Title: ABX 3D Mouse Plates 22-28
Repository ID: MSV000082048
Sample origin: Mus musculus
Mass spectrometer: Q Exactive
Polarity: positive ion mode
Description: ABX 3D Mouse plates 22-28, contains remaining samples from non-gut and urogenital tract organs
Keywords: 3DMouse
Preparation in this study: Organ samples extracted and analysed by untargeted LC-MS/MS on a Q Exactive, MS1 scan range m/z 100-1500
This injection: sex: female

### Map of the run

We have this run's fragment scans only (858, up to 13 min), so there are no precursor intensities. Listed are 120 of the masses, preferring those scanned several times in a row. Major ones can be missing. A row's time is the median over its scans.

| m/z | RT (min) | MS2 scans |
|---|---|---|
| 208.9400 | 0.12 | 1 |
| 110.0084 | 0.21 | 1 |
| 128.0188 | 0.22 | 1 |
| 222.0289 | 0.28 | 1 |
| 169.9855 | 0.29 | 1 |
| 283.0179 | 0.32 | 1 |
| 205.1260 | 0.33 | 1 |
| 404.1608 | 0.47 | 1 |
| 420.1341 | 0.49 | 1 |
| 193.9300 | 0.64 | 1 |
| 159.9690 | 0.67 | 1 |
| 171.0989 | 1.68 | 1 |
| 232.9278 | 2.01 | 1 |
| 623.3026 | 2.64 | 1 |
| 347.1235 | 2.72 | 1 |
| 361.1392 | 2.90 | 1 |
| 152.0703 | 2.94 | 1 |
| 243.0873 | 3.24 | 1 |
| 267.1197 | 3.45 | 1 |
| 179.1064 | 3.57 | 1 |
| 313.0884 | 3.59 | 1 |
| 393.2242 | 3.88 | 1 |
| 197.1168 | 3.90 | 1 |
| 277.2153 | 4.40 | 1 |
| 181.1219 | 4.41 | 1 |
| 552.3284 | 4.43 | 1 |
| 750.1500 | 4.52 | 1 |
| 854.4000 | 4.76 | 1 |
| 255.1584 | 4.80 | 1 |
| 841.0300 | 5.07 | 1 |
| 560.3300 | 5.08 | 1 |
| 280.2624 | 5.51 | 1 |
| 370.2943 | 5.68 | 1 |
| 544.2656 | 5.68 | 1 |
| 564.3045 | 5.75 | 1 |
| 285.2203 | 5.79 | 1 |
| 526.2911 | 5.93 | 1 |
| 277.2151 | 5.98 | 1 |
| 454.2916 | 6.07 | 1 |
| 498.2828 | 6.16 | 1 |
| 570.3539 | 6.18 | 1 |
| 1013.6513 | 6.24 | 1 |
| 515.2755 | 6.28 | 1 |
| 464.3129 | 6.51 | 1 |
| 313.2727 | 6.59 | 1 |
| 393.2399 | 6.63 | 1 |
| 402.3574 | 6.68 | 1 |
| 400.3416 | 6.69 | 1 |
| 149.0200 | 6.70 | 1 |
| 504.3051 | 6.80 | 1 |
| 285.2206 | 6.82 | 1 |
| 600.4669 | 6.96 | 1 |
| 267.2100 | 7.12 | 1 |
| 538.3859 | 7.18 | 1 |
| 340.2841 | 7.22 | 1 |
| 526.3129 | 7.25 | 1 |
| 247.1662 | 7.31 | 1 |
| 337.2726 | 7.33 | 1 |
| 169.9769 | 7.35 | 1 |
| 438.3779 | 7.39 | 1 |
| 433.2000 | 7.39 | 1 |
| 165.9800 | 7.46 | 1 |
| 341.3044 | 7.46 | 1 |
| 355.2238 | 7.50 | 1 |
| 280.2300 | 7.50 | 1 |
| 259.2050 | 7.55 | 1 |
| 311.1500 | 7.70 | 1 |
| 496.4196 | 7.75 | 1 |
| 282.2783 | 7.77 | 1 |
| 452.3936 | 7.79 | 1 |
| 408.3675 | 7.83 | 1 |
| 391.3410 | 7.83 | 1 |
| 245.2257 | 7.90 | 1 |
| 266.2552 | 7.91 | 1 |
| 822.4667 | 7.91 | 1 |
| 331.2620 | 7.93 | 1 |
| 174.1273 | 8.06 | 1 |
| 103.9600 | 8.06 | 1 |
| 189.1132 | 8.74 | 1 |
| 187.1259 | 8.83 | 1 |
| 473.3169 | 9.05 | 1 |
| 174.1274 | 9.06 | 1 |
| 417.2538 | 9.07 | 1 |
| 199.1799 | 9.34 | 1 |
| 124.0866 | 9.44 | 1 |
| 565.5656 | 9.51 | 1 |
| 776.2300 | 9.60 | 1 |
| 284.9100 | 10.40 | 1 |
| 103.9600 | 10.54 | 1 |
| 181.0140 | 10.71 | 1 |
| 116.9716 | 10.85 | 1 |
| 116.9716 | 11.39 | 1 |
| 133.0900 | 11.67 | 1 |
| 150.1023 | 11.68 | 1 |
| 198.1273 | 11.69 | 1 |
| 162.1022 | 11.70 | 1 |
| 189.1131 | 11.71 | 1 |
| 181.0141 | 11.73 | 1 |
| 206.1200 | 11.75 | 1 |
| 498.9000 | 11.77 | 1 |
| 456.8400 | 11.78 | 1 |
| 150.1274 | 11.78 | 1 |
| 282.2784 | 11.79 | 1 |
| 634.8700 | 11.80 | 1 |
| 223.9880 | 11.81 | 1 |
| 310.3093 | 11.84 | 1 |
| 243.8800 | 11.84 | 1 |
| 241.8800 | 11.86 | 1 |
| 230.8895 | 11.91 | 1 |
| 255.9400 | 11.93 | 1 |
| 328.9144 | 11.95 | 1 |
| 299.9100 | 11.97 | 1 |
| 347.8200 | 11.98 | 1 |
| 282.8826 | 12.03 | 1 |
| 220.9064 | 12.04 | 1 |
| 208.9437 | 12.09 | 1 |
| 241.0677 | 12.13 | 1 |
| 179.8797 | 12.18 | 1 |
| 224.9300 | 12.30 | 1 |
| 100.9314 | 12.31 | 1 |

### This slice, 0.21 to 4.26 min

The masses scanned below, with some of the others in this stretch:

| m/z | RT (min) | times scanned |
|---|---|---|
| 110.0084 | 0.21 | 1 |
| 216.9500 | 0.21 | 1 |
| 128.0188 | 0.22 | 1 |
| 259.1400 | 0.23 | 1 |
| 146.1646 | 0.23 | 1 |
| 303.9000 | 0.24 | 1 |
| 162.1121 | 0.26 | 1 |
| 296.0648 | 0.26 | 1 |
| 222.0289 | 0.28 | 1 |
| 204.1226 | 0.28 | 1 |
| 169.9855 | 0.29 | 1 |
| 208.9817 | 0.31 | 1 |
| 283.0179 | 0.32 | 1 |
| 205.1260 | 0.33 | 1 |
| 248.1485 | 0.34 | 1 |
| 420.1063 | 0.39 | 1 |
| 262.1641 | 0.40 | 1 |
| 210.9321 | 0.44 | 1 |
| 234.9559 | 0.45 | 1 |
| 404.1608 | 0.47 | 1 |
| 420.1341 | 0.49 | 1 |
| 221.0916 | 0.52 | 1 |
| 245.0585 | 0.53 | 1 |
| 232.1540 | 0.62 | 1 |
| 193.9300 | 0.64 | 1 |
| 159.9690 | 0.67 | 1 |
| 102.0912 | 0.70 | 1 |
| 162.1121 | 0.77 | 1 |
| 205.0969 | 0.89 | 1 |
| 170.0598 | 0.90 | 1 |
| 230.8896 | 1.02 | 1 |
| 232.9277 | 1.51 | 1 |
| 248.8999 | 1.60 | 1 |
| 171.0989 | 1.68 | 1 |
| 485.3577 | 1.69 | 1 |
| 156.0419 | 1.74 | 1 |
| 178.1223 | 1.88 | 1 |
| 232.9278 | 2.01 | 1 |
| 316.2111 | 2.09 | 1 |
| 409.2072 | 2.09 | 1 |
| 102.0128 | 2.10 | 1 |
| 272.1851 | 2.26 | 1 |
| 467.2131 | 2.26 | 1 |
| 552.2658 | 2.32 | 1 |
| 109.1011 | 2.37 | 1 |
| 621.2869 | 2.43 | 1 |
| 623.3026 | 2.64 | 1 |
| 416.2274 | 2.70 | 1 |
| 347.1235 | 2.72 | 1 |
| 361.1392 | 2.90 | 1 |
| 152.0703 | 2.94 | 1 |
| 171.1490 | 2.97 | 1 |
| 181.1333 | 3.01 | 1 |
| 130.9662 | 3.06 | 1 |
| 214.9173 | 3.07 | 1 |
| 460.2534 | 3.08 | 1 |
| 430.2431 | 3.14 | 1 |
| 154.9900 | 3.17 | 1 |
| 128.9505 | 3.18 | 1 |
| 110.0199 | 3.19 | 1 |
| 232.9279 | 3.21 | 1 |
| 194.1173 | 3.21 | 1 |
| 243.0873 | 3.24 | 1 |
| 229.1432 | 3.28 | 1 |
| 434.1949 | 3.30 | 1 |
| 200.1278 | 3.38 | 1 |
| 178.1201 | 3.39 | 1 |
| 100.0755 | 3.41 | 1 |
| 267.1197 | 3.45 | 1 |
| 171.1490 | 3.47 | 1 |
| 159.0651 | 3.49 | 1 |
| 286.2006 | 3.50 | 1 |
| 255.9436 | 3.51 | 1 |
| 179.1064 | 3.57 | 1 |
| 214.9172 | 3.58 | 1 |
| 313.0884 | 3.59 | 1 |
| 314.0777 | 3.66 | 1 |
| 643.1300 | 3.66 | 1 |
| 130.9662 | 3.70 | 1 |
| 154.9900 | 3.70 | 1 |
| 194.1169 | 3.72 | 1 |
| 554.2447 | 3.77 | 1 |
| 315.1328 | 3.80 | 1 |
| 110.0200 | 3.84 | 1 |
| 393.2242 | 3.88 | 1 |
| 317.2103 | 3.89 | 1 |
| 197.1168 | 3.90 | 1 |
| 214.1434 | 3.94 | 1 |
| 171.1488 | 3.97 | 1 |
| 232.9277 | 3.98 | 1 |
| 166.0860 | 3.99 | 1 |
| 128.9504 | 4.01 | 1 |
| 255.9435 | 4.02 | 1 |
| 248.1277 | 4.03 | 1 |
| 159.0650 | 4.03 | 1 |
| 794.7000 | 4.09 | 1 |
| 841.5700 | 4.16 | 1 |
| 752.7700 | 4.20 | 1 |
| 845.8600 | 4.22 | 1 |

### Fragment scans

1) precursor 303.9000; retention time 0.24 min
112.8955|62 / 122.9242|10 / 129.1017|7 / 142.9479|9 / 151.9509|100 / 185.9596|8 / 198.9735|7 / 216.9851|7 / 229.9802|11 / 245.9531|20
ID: Reads as inorganic or metal-containing ion.

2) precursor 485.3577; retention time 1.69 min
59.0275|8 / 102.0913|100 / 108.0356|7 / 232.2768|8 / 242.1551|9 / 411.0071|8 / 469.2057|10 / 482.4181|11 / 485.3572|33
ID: Tentative composition C26H49N2O6+.
Annotated peaks: 102.0913 = C5H12NO+; 485.3572 = C26H49N2O6+ precursor
Ranked candidates for C26H48N2O6 [M+H]+: CC1(C)CC(OC(=O)CCC(=O)OC2CC(C)(C)N(CCO)C(C)(C)C2)CC(C)(C)N1CCO (0.16); CC(O)N1C(C)(C)CC(OC(=O)CCC(=O)OC2CC(C)(C)N(C(C)O)C(C)(C)C2)CC1(C)C (0.05); none of these (0.79)

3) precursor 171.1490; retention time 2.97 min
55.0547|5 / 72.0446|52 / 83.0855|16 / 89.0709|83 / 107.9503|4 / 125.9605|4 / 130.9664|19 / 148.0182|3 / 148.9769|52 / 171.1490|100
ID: Tentatively 3-Cyclohexyl-1,1-dimethylurea, CN(C)C(=O)NC1CCCCC1 (C9H18N2O, [M+H]+).
Annotated peaks: 55.0547 = C4H7+; 72.0446 = C3H6NO+ (loss of C6H13N); 83.0855 = C6H11+ (loss of C3H8N2O); 89.0709 = C3H9N2O+ (loss of C6H10); 171.1490 = C9H19N2O+ precursor
Ranked candidates for C9H18N2O [M+H]+: 3-Cyclohexyl-1,1-dimethylurea, CN(C)C(=O)NC1CCCCC1 (0.59); none of these (0.41)

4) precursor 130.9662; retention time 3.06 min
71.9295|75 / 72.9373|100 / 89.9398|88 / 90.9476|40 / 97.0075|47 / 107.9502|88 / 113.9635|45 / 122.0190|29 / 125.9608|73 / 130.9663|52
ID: Probably not a sample metabolite as such: iron adduct ion, FeC2H5NO2+.

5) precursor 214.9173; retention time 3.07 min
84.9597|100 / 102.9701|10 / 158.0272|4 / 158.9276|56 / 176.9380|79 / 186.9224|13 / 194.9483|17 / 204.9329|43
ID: Reads as inorganic or metal-containing ion.

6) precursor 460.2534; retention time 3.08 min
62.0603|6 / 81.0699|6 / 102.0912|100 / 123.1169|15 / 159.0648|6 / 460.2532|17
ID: Formula candidates: C22H38NO9+, score 0.80. Assuming C22H38NO9+: assigned ions: 159.0648 C7H11O4+, 123.1169 C9H15+, 81.0699 C6H9+. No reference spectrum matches.

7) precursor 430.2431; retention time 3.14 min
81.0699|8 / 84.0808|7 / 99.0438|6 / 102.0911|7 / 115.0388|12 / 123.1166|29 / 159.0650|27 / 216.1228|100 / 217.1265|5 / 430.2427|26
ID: [M+H]+ of C21H35NO8, probably COC(=O)CCC(=O)OCCN1C(C)(C)CC(OC(=O)CCC(=O)OC)CC1(C)C. Class: Carboxylic acids and derivatives.
Annotated peaks: 81.0699 = C6H9+; 84.0808 = C5H10N+ tetrahydropyridinium (piperidine type); 99.0438 = C5H7O2+; 102.0911 = C5H12NO+; 115.0388 = C5H7O3+ (*C(=O)CCC(=O)OC); 123.1166 = C9H15+; 159.0650 = C7H11O4+ (*CCOC(=O)CCC(=O)OC); 216.1228 = C10H18NO4+; 430.2427 = C21H36NO8+ precursor
Ranked candidates for C21H35NO8 [M+H]+: COC(=O)CCC(=O)OCCN1C(C)(C)CC(OC(=O)CCC(=O)OC)CC1(C)C (0.78); none of these (0.22)

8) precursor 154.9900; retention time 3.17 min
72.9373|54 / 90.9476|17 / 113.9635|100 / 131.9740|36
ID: Reads as inorganic or metal-containing ion.

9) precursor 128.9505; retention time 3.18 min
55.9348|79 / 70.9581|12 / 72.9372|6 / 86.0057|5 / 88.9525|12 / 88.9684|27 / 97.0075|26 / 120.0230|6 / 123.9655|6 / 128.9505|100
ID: Reads as inorganic or metal-containing ion.

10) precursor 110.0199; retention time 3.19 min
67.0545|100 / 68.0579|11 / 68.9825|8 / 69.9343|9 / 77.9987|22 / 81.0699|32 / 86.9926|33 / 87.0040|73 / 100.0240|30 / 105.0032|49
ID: Reads as inorganic or metal-containing ion. A better scan would help confirm this.

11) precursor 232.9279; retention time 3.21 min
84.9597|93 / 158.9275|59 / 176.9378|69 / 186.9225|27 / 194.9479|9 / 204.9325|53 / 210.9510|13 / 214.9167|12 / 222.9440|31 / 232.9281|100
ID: Reads as inorganic or metal-containing ion.

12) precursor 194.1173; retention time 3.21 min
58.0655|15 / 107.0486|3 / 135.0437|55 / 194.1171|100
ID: Tentatively (4-carboxyphenyl)methyl-trimethylazanium, C[N+](C)(C)Cc1ccc(C(=O)O)cc1 (C11H16NO2, [M]+).
Annotated peaks: 58.0655 = C3H8N+; 107.0486 = C7H7O+ (loss of C4H9NO); 135.0437 = C8H7O2+ (loss of C3H9N); 194.1171 = C11H16NO2+ precursor
Ranked candidates for C11H16NO2 [M]+: (4-carboxyphenyl)methyl-trimethylazanium, C[N+](C)(C)Cc1ccc(C(=O)O)cc1 (0.58); (3-carboxyphenyl)methyl-trimethylazanium, C[N+](C)(C)Cc1cccc(C(=O)O)c1 (0.06); none of these (0.36)

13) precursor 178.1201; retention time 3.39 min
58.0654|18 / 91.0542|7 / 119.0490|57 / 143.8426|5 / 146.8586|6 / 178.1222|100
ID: C11H16NO+; most likely C11H15NO as [M+H]+. No structure assigned.
Annotated peaks: 58.0654 = C3H8N+; 91.0542 = C7H7+ (loss of C4H9NO); 119.0490 = C8H7O+ (loss of C3H9N); 178.1222 = C11H16NO+ precursor

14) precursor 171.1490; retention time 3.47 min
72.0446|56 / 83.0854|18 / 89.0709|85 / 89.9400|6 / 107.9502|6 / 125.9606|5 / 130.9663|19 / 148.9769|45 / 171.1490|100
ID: Tentatively 3-Cyclohexyl-1,1-dimethylurea, CN(C)C(=O)NC1CCCCC1 (C9H18N2O, [M+H]+).
Annotated peaks: 72.0446 = C3H6NO+ (loss of C6H13N); 83.0854 = C6H11+ (loss of C3H8N2O); 89.0709 = C3H9N2O+ (loss of C6H10); 171.1490 = C9H19N2O+ precursor
Ranked candidates for C9H18N2O [M+H]+: 3-Cyclohexyl-1,1-dimethylurea, CN(C)C(=O)NC1CCCCC1 (0.59); none of these (0.41)

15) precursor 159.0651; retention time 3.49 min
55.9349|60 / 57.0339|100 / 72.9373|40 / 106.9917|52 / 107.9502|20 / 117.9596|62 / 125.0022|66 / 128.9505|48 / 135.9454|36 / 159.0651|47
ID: Tentative composition C7H11O4+. A better scan would help confirm this. Much of the strong signal is not assigned to this ion.

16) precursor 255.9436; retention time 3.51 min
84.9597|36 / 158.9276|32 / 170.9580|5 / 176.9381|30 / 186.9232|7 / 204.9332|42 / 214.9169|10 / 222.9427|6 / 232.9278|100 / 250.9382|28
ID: Reads as inorganic or metal-containing ion.

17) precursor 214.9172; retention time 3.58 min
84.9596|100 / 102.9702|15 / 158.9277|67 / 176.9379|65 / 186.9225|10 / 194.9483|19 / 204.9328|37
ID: Reads as inorganic or metal-containing ion.

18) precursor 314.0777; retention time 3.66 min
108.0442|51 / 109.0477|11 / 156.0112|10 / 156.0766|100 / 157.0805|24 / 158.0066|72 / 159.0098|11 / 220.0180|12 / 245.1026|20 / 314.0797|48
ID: Fragments with one fitting formula: 156.0766 C6H10N3O2+, 108.0442 C6H6NO+. No confident formula. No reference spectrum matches.

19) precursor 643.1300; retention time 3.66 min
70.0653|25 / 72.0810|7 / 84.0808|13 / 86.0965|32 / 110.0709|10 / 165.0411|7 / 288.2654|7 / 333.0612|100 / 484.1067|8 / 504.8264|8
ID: Fragments with one fitting formula: 110.0709 C5H8N3+, 86.0965 C5H12N+, 84.0808 C5H10N+, 72.0810 C4H10N+, 70.0653 C4H8N+. Possible markers: 86.0965 (leucine or isoleucine immonium), 70.0653 (proline immonium). No confident formula. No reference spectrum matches.

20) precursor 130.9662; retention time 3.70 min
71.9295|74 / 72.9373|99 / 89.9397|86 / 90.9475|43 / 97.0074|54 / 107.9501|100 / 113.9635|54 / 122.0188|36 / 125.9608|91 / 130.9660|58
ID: Probably not a sample metabolite as such: iron adduct ion, FeC2H5NO2+.

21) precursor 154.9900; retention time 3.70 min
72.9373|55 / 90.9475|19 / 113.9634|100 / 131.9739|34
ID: Reads as inorganic or metal-containing ion.

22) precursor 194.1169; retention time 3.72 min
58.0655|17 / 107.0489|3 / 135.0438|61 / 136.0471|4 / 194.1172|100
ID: Tentatively (4-carboxyphenyl)methyl-trimethylazanium, C[N+](C)(C)Cc1ccc(C(=O)O)cc1 (C11H16NO2, [M]+).
Annotated peaks: 58.0655 = C3H8N+; 107.0489 = C7H7O+ (loss of C4H9NO); 135.0438 = C8H7O2+ (loss of C3H9N); 194.1172 = C11H16NO2+ precursor
Ranked candidates for C11H16NO2 [M]+: (4-carboxyphenyl)methyl-trimethylazanium, C[N+](C)(C)Cc1ccc(C(=O)O)cc1 (0.58); (3-carboxyphenyl)methyl-trimethylazanium, C[N+](C)(C)Cc1cccc(C(=O)O)c1 (0.06); none of these (0.36)

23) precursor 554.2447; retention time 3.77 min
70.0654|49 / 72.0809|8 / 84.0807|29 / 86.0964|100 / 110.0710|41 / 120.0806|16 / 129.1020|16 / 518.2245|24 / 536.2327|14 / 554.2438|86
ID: Precursor loses 2 H2O to 518.2245. Fragments with one fitting formula: 129.1020 C6H13N2O+, 120.0806 C8H10N+, 110.0710 C5H8N3+, 86.0964 C5H12N+, 84.0807 C5H10N+, 72.0809 C4H10N+, 70.0654 C4H8N+. Possible markers: 120.0806 (phenylalanine immonium), 110.0710 (histidine immonium), 86.0964 (leucine or isoleucine immonium). Formula candidates: C24H36N5O10+, score 0.24. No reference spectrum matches.

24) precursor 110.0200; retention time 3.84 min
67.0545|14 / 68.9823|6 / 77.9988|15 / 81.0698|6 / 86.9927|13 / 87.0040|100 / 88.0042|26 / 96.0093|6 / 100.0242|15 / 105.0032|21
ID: Reads as inorganic or metal-containing ion.

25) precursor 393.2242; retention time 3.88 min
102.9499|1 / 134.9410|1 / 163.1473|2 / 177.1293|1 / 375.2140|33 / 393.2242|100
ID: Tentative composition C20H34NaO6+.
Annotated peaks: 163.1473 = C12H19+; 375.2140 = C20H32NaO5+ (loss of H2O); 393.2242 = C20H34NaO6+ precursor
Ranked candidates for C20H34O6 [M+Na]+: Kalmanol, CC1(O)CC2(O)CC(O)C3(O)C(CC(O)C3(C)C)C(C)(O)C3CCC1C32 (0.16); grayanotoxin III, CC1(O)CC23CC(O)C4(O)C(CC(O)C4(C)C)C(C)(O)C2CCC1C3O (0.13); none of these (0.71)

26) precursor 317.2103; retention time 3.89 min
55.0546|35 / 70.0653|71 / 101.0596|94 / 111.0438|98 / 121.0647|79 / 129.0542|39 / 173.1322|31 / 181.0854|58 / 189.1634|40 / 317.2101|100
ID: Fragments with one fitting formula: 173.1322 C13H17+, 129.0542 C6H9O3+, 121.0647 C8H9O+, 111.0438 C6H7O2+, 101.0596 C5H9O2+, 70.0653 C4H8N+, 55.0546 C4H7+. Possible markers: 70.0653 (proline immonium). No confident formula. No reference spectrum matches.

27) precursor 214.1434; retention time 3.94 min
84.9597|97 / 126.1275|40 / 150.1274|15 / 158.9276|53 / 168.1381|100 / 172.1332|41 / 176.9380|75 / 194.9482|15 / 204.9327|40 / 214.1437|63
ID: C11H20NO3+; most likely C11H19NO3 as [M+H]+. No structure assigned. Much of the strong signal is not assigned to this ion.

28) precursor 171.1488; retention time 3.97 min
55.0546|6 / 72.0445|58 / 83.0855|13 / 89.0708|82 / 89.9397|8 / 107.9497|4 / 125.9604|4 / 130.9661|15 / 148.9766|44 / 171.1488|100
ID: Tentatively 3-Cyclohexyl-1,1-dimethylurea, CN(C)C(=O)NC1CCCCC1 (C9H18N2O, [M+H]+).
Annotated peaks: 55.0546 = C4H7+; 72.0445 = C3H6NO+ (loss of C6H13N); 83.0855 = C6H11+ (loss of C3H8N2O); 89.0708 = C3H9N2O+ (loss of C6H10); 171.1488 = C9H19N2O+ precursor
Ranked candidates for C9H18N2O [M+H]+: 3-Cyclohexyl-1,1-dimethylurea, CN(C)C(=O)NC1CCCCC1 (0.59); none of these (0.41)

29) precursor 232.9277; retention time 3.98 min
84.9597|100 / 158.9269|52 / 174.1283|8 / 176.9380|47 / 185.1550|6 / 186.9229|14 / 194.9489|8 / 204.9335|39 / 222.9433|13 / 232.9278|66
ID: Reads as inorganic or metal-containing ion.

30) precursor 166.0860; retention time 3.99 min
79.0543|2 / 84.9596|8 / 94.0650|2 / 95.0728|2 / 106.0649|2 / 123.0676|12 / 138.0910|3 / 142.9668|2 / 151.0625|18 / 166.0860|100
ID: C9H12NO2+; most likely C9H11NO2 as [M+H]+. No structure assigned.
Annotated peaks: 79.0543 = C6H7+ (loss of C3H5NO2); 94.0650 = C6H8N+ (loss of C3H4O2); 106.0649 = C7H8N+ (loss of C2H4O2); 123.0676 = C7H9NO+•; 138.0910 = C8H12NO+ (loss of CO); 151.0625 = C8H9NO2+•; 166.0860 = C9H12NO2+ precursor

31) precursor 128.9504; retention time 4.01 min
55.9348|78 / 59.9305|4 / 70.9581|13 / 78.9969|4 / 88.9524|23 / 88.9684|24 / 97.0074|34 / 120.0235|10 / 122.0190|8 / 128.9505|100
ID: Reads as inorganic or metal-containing ion.

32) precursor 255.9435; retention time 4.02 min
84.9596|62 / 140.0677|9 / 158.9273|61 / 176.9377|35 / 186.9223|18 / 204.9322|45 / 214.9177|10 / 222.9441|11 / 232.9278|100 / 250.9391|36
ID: Reads as inorganic or metal-containing ion.

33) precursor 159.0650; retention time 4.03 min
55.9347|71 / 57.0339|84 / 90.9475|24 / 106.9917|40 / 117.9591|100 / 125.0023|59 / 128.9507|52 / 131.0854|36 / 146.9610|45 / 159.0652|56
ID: Tentative composition C7H11O4+. A better scan would help confirm this. Much of the strong signal is not assigned to this ion.

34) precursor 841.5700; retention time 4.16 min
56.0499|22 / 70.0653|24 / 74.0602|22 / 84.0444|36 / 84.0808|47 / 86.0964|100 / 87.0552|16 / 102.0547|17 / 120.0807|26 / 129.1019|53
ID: Fragments with one fitting formula: 129.1019 C6H13N2O+, 120.0807 C8H10N+, 102.0547 C4H8NO2+, 87.0552 C3H7N2O+, 86.0964 C5H12N+, 84.0808 C5H10N+, 84.0444 C4H6NO+, 74.0602 C3H8NO+, 70.0653 C4H8N+, 56.0499 C3H6N+. Possible markers: 120.0807 (phenylalanine immonium), 86.0964 (leucine or isoleucine immonium), 84.0808 (lysine or pipecolate immonium). No confident formula. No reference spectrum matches.

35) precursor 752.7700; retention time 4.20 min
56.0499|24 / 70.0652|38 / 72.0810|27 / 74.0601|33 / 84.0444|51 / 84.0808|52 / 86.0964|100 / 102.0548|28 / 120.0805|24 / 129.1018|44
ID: Fragments with one fitting formula: 129.1018 C6H13N2O+, 120.0805 C8H10N+, 102.0548 C4H8NO2+, 86.0964 C5H12N+, 84.0808 C5H10N+, 84.0444 C4H6NO+, 74.0601 C3H8NO+, 72.0810 C4H10N+, 70.0652 C4H8N+, 56.0499 C3H6N+. Possible markers: 120.0805 (phenylalanine immonium), 86.0964 (leucine or isoleucine immonium), 84.0808 (lysine or pipecolate immonium). No confident formula. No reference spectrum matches.

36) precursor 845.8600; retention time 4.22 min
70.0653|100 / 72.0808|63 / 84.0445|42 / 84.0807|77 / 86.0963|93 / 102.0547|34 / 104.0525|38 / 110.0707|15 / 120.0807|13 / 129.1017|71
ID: Fragments with one fitting formula: 120.0807 C8H10N+, 110.0707 C5H8N3+, 102.0547 C4H8NO2+, 86.0963 C5H12N+, 84.0807 C5H10N+, 84.0445 C4H6NO+, 72.0808 C4H10N+, 70.0653 C4H8N+. Possible markers: 110.0707 (histidine immonium), 86.0963 (leucine or isoleucine immonium), 84.0807 (lysine or pipecolate immonium). No confident formula. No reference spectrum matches.

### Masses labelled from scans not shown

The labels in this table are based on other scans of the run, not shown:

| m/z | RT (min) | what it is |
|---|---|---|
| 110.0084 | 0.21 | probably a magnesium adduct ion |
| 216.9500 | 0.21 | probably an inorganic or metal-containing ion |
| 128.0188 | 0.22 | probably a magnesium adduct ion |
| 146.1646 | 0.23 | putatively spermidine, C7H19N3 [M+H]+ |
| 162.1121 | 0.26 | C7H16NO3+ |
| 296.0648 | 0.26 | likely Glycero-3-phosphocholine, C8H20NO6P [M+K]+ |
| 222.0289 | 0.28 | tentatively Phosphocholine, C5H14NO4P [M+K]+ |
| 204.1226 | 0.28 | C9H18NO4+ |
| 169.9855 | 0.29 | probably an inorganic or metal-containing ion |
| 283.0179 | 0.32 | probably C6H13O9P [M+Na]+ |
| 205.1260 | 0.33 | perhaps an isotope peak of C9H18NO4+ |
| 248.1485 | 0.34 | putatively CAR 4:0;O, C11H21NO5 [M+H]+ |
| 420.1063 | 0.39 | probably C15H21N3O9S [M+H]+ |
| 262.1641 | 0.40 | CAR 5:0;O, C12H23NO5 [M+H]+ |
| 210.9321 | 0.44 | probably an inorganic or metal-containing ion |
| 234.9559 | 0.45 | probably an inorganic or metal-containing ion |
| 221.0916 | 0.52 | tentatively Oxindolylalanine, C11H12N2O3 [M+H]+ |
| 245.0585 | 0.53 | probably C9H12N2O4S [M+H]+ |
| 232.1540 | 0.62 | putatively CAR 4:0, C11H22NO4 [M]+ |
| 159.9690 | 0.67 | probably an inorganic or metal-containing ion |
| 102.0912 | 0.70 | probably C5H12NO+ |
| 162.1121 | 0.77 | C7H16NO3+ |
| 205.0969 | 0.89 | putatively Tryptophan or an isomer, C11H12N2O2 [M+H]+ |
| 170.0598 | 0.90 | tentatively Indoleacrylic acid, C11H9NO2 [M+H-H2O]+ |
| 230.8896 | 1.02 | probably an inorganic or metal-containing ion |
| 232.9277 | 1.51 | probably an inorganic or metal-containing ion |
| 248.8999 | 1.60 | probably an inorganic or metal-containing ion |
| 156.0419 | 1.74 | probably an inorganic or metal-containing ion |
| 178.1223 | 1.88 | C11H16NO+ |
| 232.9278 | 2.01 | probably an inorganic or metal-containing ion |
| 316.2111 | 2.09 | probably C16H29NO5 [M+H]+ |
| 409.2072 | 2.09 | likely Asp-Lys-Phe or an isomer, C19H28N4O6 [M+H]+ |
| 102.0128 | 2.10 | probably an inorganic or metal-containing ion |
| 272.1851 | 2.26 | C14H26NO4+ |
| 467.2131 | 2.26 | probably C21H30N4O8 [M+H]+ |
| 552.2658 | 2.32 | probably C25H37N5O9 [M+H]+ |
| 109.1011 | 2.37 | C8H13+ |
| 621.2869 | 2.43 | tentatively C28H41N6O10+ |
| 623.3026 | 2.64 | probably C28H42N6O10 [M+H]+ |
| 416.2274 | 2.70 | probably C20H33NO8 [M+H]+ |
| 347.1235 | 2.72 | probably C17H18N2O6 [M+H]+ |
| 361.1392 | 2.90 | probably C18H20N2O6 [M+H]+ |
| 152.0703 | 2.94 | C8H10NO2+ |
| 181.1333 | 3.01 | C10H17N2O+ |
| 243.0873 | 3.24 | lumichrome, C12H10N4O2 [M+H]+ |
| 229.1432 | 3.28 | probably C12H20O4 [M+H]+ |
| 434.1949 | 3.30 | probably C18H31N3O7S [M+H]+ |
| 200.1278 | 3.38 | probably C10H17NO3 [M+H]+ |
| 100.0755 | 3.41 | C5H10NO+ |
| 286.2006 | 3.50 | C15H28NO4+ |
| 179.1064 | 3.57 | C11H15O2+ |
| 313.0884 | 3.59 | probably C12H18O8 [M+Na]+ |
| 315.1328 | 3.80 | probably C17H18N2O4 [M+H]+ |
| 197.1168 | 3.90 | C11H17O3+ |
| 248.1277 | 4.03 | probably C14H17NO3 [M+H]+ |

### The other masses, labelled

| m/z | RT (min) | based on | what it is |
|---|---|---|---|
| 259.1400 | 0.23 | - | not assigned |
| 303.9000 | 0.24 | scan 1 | probably an inorganic or metal-containing ion |
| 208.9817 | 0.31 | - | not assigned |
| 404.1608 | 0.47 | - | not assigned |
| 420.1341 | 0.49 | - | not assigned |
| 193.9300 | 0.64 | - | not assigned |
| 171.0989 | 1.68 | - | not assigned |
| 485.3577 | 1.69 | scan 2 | tentatively C26H49N2O6+ |
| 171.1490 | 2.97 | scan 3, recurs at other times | tentatively 3-Cyclohexyl-1,1-dimethylurea, C9H18N2O [M+H]+ (perhaps background, or a peak's tail) |
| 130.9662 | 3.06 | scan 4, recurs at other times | probably an iron adduct ion (perhaps background, or a peak's tail) |
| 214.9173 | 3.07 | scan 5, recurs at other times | probably an inorganic or metal-containing ion (perhaps background, or a peak's tail) |
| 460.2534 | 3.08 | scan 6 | not assigned |
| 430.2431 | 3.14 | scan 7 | likely COC(=O)CCC(=O)OCCN1C(C)(C)CC(OC(=O)CCC(=O)OC)CC1(C)C, C21H35NO8 [M+H]+, usually a lab contaminant |
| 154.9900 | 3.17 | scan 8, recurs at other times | probably an inorganic or metal-containing ion (perhaps background, or a peak's tail) |
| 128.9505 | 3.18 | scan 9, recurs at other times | probably an inorganic or metal-containing ion (perhaps background, or a peak's tail) |
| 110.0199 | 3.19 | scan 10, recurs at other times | probably an inorganic or metal-containing ion (perhaps background, or a peak's tail) |
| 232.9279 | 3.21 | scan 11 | probably an inorganic or metal-containing ion |
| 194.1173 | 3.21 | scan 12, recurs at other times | tentatively (4-carboxyphenyl)methyl-trimethylazanium, C11H16NO2 [M]+, usually a lab contaminant (perhaps background, or a peak's tail) |
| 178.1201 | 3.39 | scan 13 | probably C11H15NO [M+H]+ |
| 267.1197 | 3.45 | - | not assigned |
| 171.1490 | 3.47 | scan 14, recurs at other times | tentatively 3-Cyclohexyl-1,1-dimethylurea, C9H18N2O [M+H]+ (perhaps background, or a peak's tail) |
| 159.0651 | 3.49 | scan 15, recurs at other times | tentatively C7H11O4+ (the spectrum may be mixed) (perhaps background, or a peak's tail) |
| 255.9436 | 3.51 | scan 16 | probably an inorganic or metal-containing ion |
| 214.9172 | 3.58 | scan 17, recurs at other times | probably an inorganic or metal-containing ion (perhaps background, or a peak's tail) |
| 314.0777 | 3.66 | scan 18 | not assigned |
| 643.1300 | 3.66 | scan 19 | not assigned |
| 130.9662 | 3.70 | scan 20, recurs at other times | probably an iron adduct ion (perhaps background, or a peak's tail) |
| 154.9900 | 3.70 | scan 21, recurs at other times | probably an inorganic or metal-containing ion (perhaps background, or a peak's tail) |
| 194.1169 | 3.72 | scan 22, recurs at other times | tentatively (4-carboxyphenyl)methyl-trimethylazanium, C11H16NO2 [M]+, usually a lab contaminant (perhaps background, or a peak's tail) |
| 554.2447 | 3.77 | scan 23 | not assigned |
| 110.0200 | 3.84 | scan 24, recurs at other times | probably an inorganic or metal-containing ion (perhaps background, or a peak's tail) |
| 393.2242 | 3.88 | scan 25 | tentatively C20H34NaO6+ |
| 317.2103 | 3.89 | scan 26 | not assigned |
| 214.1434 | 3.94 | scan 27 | probably C11H19NO3 [M+H]+ (the spectrum may be mixed) |
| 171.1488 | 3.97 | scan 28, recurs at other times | tentatively 3-Cyclohexyl-1,1-dimethylurea, C9H18N2O [M+H]+ (perhaps background, or a peak's tail) |
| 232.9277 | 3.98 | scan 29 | probably an inorganic or metal-containing ion |
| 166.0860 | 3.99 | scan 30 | probably C9H11NO2 [M+H]+ |
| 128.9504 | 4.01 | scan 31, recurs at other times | probably an inorganic or metal-containing ion (perhaps background, or a peak's tail) |
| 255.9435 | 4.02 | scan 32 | probably an inorganic or metal-containing ion |
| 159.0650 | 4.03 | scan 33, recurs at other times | tentatively C7H11O4+ (the spectrum may be mixed) (perhaps background, or a peak's tail) |
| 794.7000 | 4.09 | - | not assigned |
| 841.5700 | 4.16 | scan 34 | not assigned |
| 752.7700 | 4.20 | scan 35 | not assigned |
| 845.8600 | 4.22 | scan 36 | not assigned |